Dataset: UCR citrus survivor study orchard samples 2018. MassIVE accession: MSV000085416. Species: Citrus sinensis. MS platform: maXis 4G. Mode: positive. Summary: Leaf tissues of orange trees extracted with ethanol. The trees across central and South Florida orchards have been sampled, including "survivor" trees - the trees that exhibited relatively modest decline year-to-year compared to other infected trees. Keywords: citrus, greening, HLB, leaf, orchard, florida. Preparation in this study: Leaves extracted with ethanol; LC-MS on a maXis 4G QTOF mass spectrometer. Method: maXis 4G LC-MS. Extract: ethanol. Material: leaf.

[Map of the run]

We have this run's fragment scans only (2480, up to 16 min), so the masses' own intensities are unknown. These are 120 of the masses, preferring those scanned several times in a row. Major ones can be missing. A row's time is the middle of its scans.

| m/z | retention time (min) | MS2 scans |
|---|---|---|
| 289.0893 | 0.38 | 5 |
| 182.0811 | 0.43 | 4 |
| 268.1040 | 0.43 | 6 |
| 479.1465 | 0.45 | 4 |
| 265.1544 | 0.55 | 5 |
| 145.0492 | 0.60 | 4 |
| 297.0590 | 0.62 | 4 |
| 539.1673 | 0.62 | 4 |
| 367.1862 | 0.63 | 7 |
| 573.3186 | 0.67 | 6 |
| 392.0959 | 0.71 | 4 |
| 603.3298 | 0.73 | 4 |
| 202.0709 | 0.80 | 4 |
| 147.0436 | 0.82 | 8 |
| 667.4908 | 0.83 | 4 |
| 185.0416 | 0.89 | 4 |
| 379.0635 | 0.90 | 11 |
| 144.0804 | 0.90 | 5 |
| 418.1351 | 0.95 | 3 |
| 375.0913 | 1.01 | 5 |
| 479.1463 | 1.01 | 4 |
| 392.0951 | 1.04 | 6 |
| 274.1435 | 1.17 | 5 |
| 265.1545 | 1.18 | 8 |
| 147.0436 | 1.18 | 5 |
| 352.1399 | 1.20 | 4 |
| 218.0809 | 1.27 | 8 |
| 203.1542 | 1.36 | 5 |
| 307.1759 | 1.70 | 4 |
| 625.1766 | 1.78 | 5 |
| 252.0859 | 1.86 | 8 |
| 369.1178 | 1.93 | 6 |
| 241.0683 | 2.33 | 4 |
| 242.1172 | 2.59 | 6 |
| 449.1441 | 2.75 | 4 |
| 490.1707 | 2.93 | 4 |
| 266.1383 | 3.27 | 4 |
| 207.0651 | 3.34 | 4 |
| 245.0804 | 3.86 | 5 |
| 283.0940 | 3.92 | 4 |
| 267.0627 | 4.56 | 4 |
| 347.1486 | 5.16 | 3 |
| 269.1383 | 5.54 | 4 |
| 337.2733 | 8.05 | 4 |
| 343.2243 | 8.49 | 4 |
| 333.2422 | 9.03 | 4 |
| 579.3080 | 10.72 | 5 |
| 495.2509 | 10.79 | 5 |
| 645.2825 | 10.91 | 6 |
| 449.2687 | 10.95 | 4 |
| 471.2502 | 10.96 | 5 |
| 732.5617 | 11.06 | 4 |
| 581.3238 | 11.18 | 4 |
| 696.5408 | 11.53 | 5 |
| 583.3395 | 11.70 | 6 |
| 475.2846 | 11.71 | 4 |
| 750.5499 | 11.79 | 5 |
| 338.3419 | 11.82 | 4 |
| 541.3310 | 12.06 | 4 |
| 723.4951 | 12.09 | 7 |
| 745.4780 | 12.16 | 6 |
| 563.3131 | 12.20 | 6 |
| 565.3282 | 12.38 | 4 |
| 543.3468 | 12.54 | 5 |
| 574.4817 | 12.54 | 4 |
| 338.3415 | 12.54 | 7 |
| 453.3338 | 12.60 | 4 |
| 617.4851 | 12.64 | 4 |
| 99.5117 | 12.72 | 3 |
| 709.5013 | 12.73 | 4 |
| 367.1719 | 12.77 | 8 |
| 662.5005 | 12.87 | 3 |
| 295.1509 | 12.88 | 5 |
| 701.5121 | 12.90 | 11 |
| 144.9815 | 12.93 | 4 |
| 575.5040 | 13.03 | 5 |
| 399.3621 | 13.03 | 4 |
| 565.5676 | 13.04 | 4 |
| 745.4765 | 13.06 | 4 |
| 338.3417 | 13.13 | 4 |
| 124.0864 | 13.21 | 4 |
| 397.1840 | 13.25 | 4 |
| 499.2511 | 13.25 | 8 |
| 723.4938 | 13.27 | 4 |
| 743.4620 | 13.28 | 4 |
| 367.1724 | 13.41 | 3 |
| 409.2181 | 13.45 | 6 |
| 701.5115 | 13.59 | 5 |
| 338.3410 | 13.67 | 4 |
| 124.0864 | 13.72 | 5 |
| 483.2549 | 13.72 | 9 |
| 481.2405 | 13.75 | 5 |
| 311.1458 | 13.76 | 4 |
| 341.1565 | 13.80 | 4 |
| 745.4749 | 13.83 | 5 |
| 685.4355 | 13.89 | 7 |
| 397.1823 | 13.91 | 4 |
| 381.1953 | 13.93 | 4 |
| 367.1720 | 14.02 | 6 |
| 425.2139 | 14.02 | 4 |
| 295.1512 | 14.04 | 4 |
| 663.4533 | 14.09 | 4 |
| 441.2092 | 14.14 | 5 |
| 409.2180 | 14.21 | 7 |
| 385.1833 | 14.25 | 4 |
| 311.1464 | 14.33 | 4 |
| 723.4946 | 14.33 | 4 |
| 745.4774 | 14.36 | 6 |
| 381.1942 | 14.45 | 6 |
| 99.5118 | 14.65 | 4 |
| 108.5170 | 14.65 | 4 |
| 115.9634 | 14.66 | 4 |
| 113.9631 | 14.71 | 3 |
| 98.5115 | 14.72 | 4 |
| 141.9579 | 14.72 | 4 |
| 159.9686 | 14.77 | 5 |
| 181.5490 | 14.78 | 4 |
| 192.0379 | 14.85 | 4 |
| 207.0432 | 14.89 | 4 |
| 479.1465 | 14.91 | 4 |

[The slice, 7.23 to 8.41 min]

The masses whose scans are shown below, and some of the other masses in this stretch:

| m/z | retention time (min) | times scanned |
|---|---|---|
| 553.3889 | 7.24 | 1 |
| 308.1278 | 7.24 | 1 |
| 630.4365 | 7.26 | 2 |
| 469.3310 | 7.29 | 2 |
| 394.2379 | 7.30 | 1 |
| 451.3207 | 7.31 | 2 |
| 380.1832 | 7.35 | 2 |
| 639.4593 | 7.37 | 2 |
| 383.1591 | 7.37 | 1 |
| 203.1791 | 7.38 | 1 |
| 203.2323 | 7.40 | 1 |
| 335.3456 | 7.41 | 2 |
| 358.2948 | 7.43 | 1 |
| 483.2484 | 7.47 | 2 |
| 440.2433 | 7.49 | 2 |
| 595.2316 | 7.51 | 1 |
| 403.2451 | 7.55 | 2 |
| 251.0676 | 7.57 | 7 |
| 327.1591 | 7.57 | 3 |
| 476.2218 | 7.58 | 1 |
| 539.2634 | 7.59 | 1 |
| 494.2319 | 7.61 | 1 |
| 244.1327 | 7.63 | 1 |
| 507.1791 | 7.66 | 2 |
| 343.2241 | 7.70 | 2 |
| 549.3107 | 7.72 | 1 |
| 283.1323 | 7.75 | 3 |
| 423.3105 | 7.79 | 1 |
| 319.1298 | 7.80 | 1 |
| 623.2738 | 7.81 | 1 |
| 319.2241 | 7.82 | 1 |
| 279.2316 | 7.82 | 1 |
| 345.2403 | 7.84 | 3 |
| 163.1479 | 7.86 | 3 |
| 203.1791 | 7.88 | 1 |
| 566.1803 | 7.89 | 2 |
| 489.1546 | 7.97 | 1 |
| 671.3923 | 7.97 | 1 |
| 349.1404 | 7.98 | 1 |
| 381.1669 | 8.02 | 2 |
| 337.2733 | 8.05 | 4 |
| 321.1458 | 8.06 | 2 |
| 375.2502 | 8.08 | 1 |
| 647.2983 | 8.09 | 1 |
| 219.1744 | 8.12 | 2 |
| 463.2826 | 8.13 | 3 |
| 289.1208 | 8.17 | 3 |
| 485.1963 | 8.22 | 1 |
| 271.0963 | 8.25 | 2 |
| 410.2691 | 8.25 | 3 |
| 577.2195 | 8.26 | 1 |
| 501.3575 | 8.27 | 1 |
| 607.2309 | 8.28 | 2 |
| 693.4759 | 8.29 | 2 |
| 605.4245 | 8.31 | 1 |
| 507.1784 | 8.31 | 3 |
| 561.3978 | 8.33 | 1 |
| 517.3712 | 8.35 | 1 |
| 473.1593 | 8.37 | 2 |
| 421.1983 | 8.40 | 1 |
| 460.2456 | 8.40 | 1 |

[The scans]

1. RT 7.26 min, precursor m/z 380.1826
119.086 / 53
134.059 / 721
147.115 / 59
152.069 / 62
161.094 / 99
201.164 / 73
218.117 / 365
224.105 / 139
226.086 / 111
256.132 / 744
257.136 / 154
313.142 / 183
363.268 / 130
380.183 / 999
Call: C21H27NNaO4+; most likely C21H27NO4 as [M+Na]+. No structure assigned. Confidence 0.91.
Ranked candidates for C21H27NO4 [M+Na]+: C=C(C)C(Cc1c(OC)c2ccccc2n(C)c1=O)OC(=O)CC(C)C (in silico) (0.09); CCCCC(=O)OC1C=CC23CCN(C)c4ccc(OC)c(c42)OC3C1 (0.08); something else (0.83)
Annotated peaks: 380.183 C21H27NNaO4+ (precursor); 313.142 C19H21O4+ (C2H6NNa lost); 256.132 C16H18NO2+; 226.086 C14H12NO2+; 224.105 C15H14NO+; 218.117 C13H16NO2+; 201.164 C15H21+; 161.094 C9H14NaO+; 152.069 C8H10NO2+; 134.059 C8H8NO+; 119.086 C9H11+

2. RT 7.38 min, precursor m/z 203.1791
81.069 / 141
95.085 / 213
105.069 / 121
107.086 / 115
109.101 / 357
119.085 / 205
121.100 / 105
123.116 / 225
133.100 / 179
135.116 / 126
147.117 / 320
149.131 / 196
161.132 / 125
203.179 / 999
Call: Ion formula C15H23+; adduct and structure open. Confidence 1.00.
Annotated peaks: 203.179 C15H23+ (precursor); 161.132 C12H17+ (C3H6 lost); 149.131 C11H17+ (C4H6 lost); 147.117 C11H15+ (C4H8 lost); 135.116 C10H15+ (C5H8 lost); 133.100 C10H13+ (C5H10 lost); 123.116 C9H15+ (C6H8 lost); 121.100 C9H13+ (C6H10 lost); 119.085 C9H11+ (C6H12 lost); 109.101 C8H13+ (C7H10 lost); 107.086 C8H11+ (C7H12 lost); 105.069 C8H9+ (C7H14 lost); 95.085 C7H11+; 81.069 C6H9+

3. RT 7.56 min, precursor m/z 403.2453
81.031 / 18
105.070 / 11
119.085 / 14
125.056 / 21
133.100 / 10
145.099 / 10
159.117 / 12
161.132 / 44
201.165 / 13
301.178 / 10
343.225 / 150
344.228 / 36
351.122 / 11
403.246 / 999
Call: C22H36NaO5+; most likely C22H36O5 as [M+Na]+. No structure assigned. Confidence 0.99.
Annotated peaks: 403.246 C22H36NaO5+ (precursor); 161.132 C12H17+; 159.117 C12H15+; 133.100 C10H13+; 125.056 C5H10NaO2+; 119.085 C9H11+; 105.070 C8H9+; 81.031 C3H6NaO+

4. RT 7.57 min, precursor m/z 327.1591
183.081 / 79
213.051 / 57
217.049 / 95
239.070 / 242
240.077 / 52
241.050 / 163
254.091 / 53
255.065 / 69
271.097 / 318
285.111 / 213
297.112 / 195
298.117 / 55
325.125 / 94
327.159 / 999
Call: C20H23O4+; most likely C20H22O4 as [M+H]+. No structure assigned. Confidence 0.97.
Ranked candidates for C20H22O4 [M+H]+: Dentatin, C=CC(C)(C)c1c2c(c(OC)c3ccc(=O)oc13)C=CC(C)(C)O2 (0.29); C=CC(C)(C)c1c(OC)c2c(c3ccc(=O)oc13)OC(C)(C)C=C2 (0.17); something else (0.54)
Annotated peaks: 327.159 C20H23O4+ (precursor); 297.112 C18H17O4+ (C2H6 lost); 285.111 C17H17O4+ (C3H6 lost); 271.097 C16H15O4+ (C4H8 lost); 255.065 C15H11O4+ (C5H12 lost); 241.050 C14H9O4+ (C6H14 lost); 240.077 C15H12O3+•; 239.070 C15H11O3+ (C5H12O lost); 217.049 C12H9O4+; 183.081 C13H11O+

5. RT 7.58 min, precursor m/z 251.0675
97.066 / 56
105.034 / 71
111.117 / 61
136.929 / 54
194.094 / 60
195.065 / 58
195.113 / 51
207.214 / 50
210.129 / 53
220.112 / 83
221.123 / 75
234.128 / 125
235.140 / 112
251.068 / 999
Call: Low-mass fragments fit 111.117 C8H15+.

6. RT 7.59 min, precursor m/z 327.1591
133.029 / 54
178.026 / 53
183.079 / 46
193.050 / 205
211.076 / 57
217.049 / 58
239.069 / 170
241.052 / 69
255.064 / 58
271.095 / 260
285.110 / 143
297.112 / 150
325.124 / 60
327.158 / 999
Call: C20H23O4+; most likely C20H22O4 as [M+H]+. No structure assigned. Confidence 0.95.
Ranked candidates for C20H22O4 [M+H]+: Dentatin, C=CC(C)(C)c1c2c(c(OC)c3ccc(=O)oc13)C=CC(C)(C)O2 (0.29); C=CC(C)(C)c1c(OC)c2c(c3ccc(=O)oc13)OC(C)(C)C=C2 (0.17); something else (0.54)
Annotated peaks: 327.158 C20H23O4+ (precursor); 297.112 C18H17O4+ (C2H6 lost); 285.110 C17H17O4+ (C3H6 lost); 271.095 C16H15O4+ (C4H8 lost); 255.064 C15H11O4+ (C5H12 lost); 239.069 C15H11O3+ (C5H12O lost); 217.049 C12H9O4+; 183.079 C13H11O+; 178.026 C9H6O4+•

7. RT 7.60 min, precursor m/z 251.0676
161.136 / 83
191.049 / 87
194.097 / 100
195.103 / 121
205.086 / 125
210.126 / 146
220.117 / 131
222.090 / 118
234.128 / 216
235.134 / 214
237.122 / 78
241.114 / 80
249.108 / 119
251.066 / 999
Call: Ion formula C14H12NaO3+; adduct and structure open. Another ion of the same compound would help confirm this.

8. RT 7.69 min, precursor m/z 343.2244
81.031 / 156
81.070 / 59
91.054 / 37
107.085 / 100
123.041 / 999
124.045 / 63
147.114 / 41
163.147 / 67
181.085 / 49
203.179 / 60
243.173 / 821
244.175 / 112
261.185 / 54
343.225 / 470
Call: C20H32NaO3+; most likely C20H32O3 as [M+Na]+. No structure assigned. Confidence 0.96. Likely class: Prenol lipids.
Annotated peaks: 343.225 C20H32NaO3+ (precursor); 261.185 C17H25O2+ (C3H7NaO lost); 243.173 C17H23O+; 203.179 C15H23+; 181.085 C10H13O3+; 163.147 C12H19+; 123.041 C5H8NaO2+; 107.085 C8H11+; 81.070 C6H9+; 81.031 C3H6NaO+

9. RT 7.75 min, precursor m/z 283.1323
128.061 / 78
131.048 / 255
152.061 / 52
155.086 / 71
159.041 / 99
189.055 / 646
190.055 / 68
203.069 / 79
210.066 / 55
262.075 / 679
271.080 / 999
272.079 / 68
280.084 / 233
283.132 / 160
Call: Tentative composition C18H19O3+. May be an in-source fragment. Some main peaks are unassigned, so the spectrum may be mixed.

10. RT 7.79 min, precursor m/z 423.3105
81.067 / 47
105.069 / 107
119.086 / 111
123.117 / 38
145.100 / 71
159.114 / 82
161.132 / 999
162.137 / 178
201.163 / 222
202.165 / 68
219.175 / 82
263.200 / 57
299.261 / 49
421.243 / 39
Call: Tentative composition C25H43O5+. Confidence 0.68.
Annotated peaks: 263.200 C17H27O2+; 201.163 C15H21+; 161.132 C12H17+; 145.100 C11H13+; 119.086 C9H11+; 105.069 C8H9+

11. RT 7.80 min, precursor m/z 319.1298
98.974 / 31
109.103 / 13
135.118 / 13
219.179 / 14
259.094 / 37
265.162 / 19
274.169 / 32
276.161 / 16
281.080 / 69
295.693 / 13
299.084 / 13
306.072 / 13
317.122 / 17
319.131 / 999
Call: Ion formula C19H20NaO3+; adduct and structure open. Another ion of the same compound would help confirm this.

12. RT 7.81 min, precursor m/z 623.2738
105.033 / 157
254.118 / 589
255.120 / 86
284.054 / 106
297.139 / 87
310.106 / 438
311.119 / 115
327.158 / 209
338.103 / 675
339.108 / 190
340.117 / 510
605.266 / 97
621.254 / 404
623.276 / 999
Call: Tentative composition C37H39N2O7+. Confidence 0.59.
Annotated peaks: 623.276 C37H39N2O7+ (precursor); 340.117 C19H18NO5+; 338.103 C22H14N2O2+•; 327.158 C20H23O4+; 310.106 C18H16NO4+; 297.139 C21H17N2+; 284.054 C15H10NO5+; 254.118 C16H16NO2+; 105.033 C7H5O+

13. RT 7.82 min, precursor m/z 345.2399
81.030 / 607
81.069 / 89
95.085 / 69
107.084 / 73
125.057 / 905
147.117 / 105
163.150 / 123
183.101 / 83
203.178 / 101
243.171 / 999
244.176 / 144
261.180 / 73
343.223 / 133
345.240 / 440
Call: C20H34NaO3+; most likely C20H34O3 as [M+Na]+. No structure assigned. Confidence 0.85.
Ranked candidates for C20H34O3 [M+Na]+: CC(C)CC(=O)OC1CC2(C)OC(C)(C)C1CC1C(C)CCC12 (0.11); CC1=CCC2(C)CCC(O)(C(C)C)C2C(OC(=O)CC(C)C)C1 (0.05); CCC(C)C(=O)OC(C)(C)C12CC3CC(C1)C(C(C)(C)O)(C3)C2 (0.04); something else (0.80)
Annotated peaks: 345.240 C20H34NaO3+ (precursor); 243.171 C15H24NaO+; 203.178 C15H23+; 183.101 C10H15O3+; 147.117 C11H15+; 125.057 C5H10NaO2+; 95.085 C7H11+; 81.069 C6H9+; 81.030 C3H6NaO+

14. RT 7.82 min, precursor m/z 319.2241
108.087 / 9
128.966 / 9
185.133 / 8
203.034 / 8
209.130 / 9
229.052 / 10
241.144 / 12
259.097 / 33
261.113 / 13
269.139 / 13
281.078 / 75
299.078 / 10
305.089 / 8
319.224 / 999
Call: Ion formula C18H32NaO3+; adduct and structure open. Another ion of the same compound would help confirm this.

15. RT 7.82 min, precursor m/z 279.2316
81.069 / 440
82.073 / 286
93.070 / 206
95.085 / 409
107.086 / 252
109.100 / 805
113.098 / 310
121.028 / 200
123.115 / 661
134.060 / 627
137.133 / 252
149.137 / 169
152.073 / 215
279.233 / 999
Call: Low-mass fragments fit 137.133 C10H17+, 95.085 C7H11+, 93.070 C7H9+, 81.069 C6H9+.

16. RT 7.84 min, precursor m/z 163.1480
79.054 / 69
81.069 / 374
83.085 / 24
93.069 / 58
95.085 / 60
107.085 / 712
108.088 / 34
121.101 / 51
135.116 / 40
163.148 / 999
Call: Ion formula C12H19+; adduct and structure open. Confidence 1.00.
Annotated peaks: 163.148 C12H19+ (precursor); 135.116 C10H15+ (C2H4 lost); 121.101 C9H13+ (C3H6 lost); 107.085 C8H11+ (C4H8 lost); 95.085 C7H11+ (C5H8 lost); 93.069 C7H9+ (C5H10 lost); 81.069 C6H9+ (C6H10 lost); 79.054 C6H7+ (C6H12 lost)

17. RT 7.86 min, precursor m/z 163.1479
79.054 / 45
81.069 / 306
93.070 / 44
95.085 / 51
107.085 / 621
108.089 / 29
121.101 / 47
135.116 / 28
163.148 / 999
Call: Ion formula C12H19+; adduct and structure open. Confidence 1.00.
Annotated peaks: 163.148 C12H19+ (precursor); 135.116 C10H15+ (C2H4 lost); 121.101 C9H13+ (C3H6 lost); 107.085 C8H11+ (C4H8 lost); 95.085 C7H11+ (C5H8 lost); 93.070 C7H9+ (C5H10 lost); 81.069 C6H9+ (C6H10 lost); 79.054 C6H7+ (C6H12 lost)

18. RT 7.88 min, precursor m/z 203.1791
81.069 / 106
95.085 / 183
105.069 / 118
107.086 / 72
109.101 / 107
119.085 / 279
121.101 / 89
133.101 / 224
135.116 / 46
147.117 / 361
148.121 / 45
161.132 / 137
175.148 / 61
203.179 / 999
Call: Ion formula C15H23+; adduct and structure open. Confidence 1.00.
Annotated peaks: 203.179 C15H23+ (precursor); 175.148 C13H19+ (C2H4 lost); 161.132 C12H17+ (C3H6 lost); 147.117 C11H15+ (C4H8 lost); 135.116 C10H15+ (C5H8 lost); 133.101 C10H13+ (C5H10 lost); 121.101 C9H13+ (C6H10 lost); 119.085 C9H11+ (C6H12 lost); 109.101 C8H13+ (C7H10 lost); 107.086 C8H11+ (C7H12 lost); 105.069 C8H9+ (C7H14 lost); 95.085 C7H11+; 81.069 C6H9+

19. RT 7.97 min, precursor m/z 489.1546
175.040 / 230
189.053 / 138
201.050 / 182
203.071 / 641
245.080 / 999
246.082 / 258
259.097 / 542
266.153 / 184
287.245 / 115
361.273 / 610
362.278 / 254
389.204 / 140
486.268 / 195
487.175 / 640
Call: Ion formula C28H25O8+; adduct and structure open. This scan alone may not settle the call.

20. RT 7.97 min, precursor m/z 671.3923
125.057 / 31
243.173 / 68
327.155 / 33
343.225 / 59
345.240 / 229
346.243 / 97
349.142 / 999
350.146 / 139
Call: Tentative composition C38H51N6O5+. This scan alone may not settle the call. Confidence 0.72.
Annotated peaks: 349.142 C22H21O4+; 343.225 C22H31O3+; 243.173 C17H23O+

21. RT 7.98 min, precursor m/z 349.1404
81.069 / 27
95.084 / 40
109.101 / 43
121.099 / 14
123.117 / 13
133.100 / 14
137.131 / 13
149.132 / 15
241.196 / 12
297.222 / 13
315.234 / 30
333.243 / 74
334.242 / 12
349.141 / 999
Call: Ion formula C20H22NaO4+; adduct and structure open. Another ion of the same compound would help confirm this.

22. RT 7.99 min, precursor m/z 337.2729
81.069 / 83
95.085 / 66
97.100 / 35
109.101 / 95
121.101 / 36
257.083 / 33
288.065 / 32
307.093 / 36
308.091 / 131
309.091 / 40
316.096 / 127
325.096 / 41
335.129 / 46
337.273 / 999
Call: Ion formula C21H37O3+; adduct and structure open. This scan alone may not settle the call.

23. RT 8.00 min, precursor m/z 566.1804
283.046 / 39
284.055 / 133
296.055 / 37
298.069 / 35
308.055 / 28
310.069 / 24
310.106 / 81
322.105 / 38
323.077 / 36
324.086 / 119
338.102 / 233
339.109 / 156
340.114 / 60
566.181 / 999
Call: C33H28NO8+; most likely C33H27NO8 as [M+H]+. No structure assigned. Confidence 0.98.
Annotated peaks: 566.181 C33H28NO8+ (precursor); 339.109 C19H17NO5+•; 338.102 C19H16NO5+; 324.086 C18H14NO5+; 323.077 C18H13NO5+•; 322.105 C19H16NO4+; 310.106 C18H16NO4+; 310.069 C17H12NO5+; 308.055 C17H10NO5+; 298.069 C16H12NO5+; 296.055 C16H10NO5+; 284.055 C15H10NO5+; 283.046 C15H9NO5+•

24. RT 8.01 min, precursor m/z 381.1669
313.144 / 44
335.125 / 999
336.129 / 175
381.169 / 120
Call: C21H26NaO5+; most likely C21H26O5 as [M+Na]+. No structure assigned. Confidence 0.91.
Annotated peaks: 381.169 C21H26NaO5+ (precursor); 335.125 C19H20NaO4+ (C2H6O lost); 313.144 C19H21O4+ (C2H5NaO lost)

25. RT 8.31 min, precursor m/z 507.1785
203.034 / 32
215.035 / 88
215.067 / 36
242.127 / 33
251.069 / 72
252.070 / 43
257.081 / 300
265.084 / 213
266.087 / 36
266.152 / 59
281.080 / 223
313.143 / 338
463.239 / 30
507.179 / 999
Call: Tentative composition C30H28NaO6+. This scan alone may not settle the call. Confidence 0.83.
Annotated peaks: 313.143 C19H21O4+; 281.080 C17H13O4+; 257.081 C15H13O4+; 251.069 C16H11O3+; 215.067 C11H12NaO3+; 203.034 C11H7O4+

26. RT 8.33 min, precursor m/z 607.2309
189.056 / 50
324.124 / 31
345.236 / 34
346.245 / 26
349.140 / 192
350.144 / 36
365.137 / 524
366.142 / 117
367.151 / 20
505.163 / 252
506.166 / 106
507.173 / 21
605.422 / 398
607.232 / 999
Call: Tentative composition C35H36NaO8+. Confidence 0.50.
Ranked candidates for C35H36O8 [M+Na]+: COc1ccc2ccc(=O)oc2c1C=CC1(C)CC2CC(C)(C)Oc3c2c(c2ccc(=O)oc2c3C(C)(C)C=CCO)O1 (in silico) (0.13); something else (0.87)
Annotated peaks: 607.232 C35H36NaO8+ (precursor); 505.163 C32H25O6+; 365.137 C22H21O5+; 349.140 C20H22NaO4+

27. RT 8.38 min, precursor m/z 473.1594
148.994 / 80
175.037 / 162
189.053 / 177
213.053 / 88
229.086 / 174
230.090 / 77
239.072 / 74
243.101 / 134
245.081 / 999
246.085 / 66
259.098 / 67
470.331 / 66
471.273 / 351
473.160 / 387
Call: Tentative composition C28H25O7+. Confidence 0.79.
Annotated peaks: 473.160 C28H25O7+ (precursor); 245.081 C14H13O4+; 243.101 C15H15O3+; 229.086 C14H13O3+; 213.053 C13H9O3+; 189.053 C11H9O3+

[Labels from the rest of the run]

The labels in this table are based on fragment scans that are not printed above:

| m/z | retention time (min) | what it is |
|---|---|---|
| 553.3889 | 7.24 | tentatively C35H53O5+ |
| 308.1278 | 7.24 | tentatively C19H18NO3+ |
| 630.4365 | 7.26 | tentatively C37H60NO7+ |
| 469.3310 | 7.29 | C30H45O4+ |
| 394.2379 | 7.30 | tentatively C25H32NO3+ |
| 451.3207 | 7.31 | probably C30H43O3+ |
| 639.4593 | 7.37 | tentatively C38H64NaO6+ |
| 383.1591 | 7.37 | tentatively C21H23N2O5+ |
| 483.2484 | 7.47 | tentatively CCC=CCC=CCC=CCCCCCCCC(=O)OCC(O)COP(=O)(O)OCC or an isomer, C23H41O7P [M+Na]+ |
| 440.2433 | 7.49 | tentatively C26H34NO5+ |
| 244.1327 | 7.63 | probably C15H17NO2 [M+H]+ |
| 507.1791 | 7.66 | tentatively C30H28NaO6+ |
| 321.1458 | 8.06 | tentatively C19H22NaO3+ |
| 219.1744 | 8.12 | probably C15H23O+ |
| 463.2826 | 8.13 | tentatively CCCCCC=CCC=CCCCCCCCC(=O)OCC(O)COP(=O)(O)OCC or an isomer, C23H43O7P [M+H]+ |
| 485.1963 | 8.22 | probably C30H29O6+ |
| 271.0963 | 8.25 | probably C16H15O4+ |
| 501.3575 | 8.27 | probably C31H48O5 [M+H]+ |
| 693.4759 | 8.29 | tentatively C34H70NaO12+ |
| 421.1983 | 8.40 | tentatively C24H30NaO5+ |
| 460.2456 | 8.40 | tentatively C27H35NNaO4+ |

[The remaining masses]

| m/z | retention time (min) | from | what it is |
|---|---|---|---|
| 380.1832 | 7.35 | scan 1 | probably C21H27NO4 [M+Na]+ |
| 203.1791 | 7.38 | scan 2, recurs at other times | C15H23+ (perhaps background, or a peak's tail) |
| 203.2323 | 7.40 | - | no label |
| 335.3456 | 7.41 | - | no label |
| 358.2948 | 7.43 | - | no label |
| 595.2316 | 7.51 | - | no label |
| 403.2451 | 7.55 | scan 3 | probably C22H36O5 [M+Na]+ |
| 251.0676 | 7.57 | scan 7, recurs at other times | probably C14H12NaO3+ (perhaps background, or a peak's tail) |
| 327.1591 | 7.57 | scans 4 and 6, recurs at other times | probably C20H22O4 [M+H]+ (perhaps background, or a peak's tail) |
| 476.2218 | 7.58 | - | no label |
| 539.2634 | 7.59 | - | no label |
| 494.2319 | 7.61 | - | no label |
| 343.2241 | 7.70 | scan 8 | probably C20H32O3 [M+Na]+ |
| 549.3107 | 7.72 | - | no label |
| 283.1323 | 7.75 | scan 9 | tentatively C18H19O3+ (the spectrum may be mixed) |
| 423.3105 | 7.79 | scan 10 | tentatively C25H43O5+ |
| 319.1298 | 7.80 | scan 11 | probably C19H20NaO3+ |
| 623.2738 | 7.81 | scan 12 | tentatively C37H39N2O7+ |
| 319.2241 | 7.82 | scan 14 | probably C18H32NaO3+ |
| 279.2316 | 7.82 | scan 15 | no label |
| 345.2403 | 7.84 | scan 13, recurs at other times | probably C20H34O3 [M+Na]+ (perhaps background, or a peak's tail) |
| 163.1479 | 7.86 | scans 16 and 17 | C12H19+ |
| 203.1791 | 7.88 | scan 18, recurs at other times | C15H23+ (perhaps background, or a peak's tail) |
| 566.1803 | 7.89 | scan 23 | probably C33H27NO8 [M+H]+ |
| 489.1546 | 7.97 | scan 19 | probably C28H25O8+ |
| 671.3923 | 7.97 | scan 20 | tentatively C38H51N6O5+ |
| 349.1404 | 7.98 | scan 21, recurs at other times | probably C20H22NaO4+ (perhaps background, or a peak's tail) |
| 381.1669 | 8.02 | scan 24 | probably C21H26O5 [M+Na]+ |
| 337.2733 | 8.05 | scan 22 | probably C21H37O3+ |
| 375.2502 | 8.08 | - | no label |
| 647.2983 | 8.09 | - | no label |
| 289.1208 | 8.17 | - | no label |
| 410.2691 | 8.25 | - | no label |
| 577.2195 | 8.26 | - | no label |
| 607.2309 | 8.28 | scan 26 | tentatively C35H36NaO8+ |
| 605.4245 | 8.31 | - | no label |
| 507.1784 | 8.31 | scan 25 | tentatively C30H28NaO6+ |
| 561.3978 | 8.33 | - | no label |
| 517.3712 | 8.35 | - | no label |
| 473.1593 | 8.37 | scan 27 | tentatively C28H25O7+ |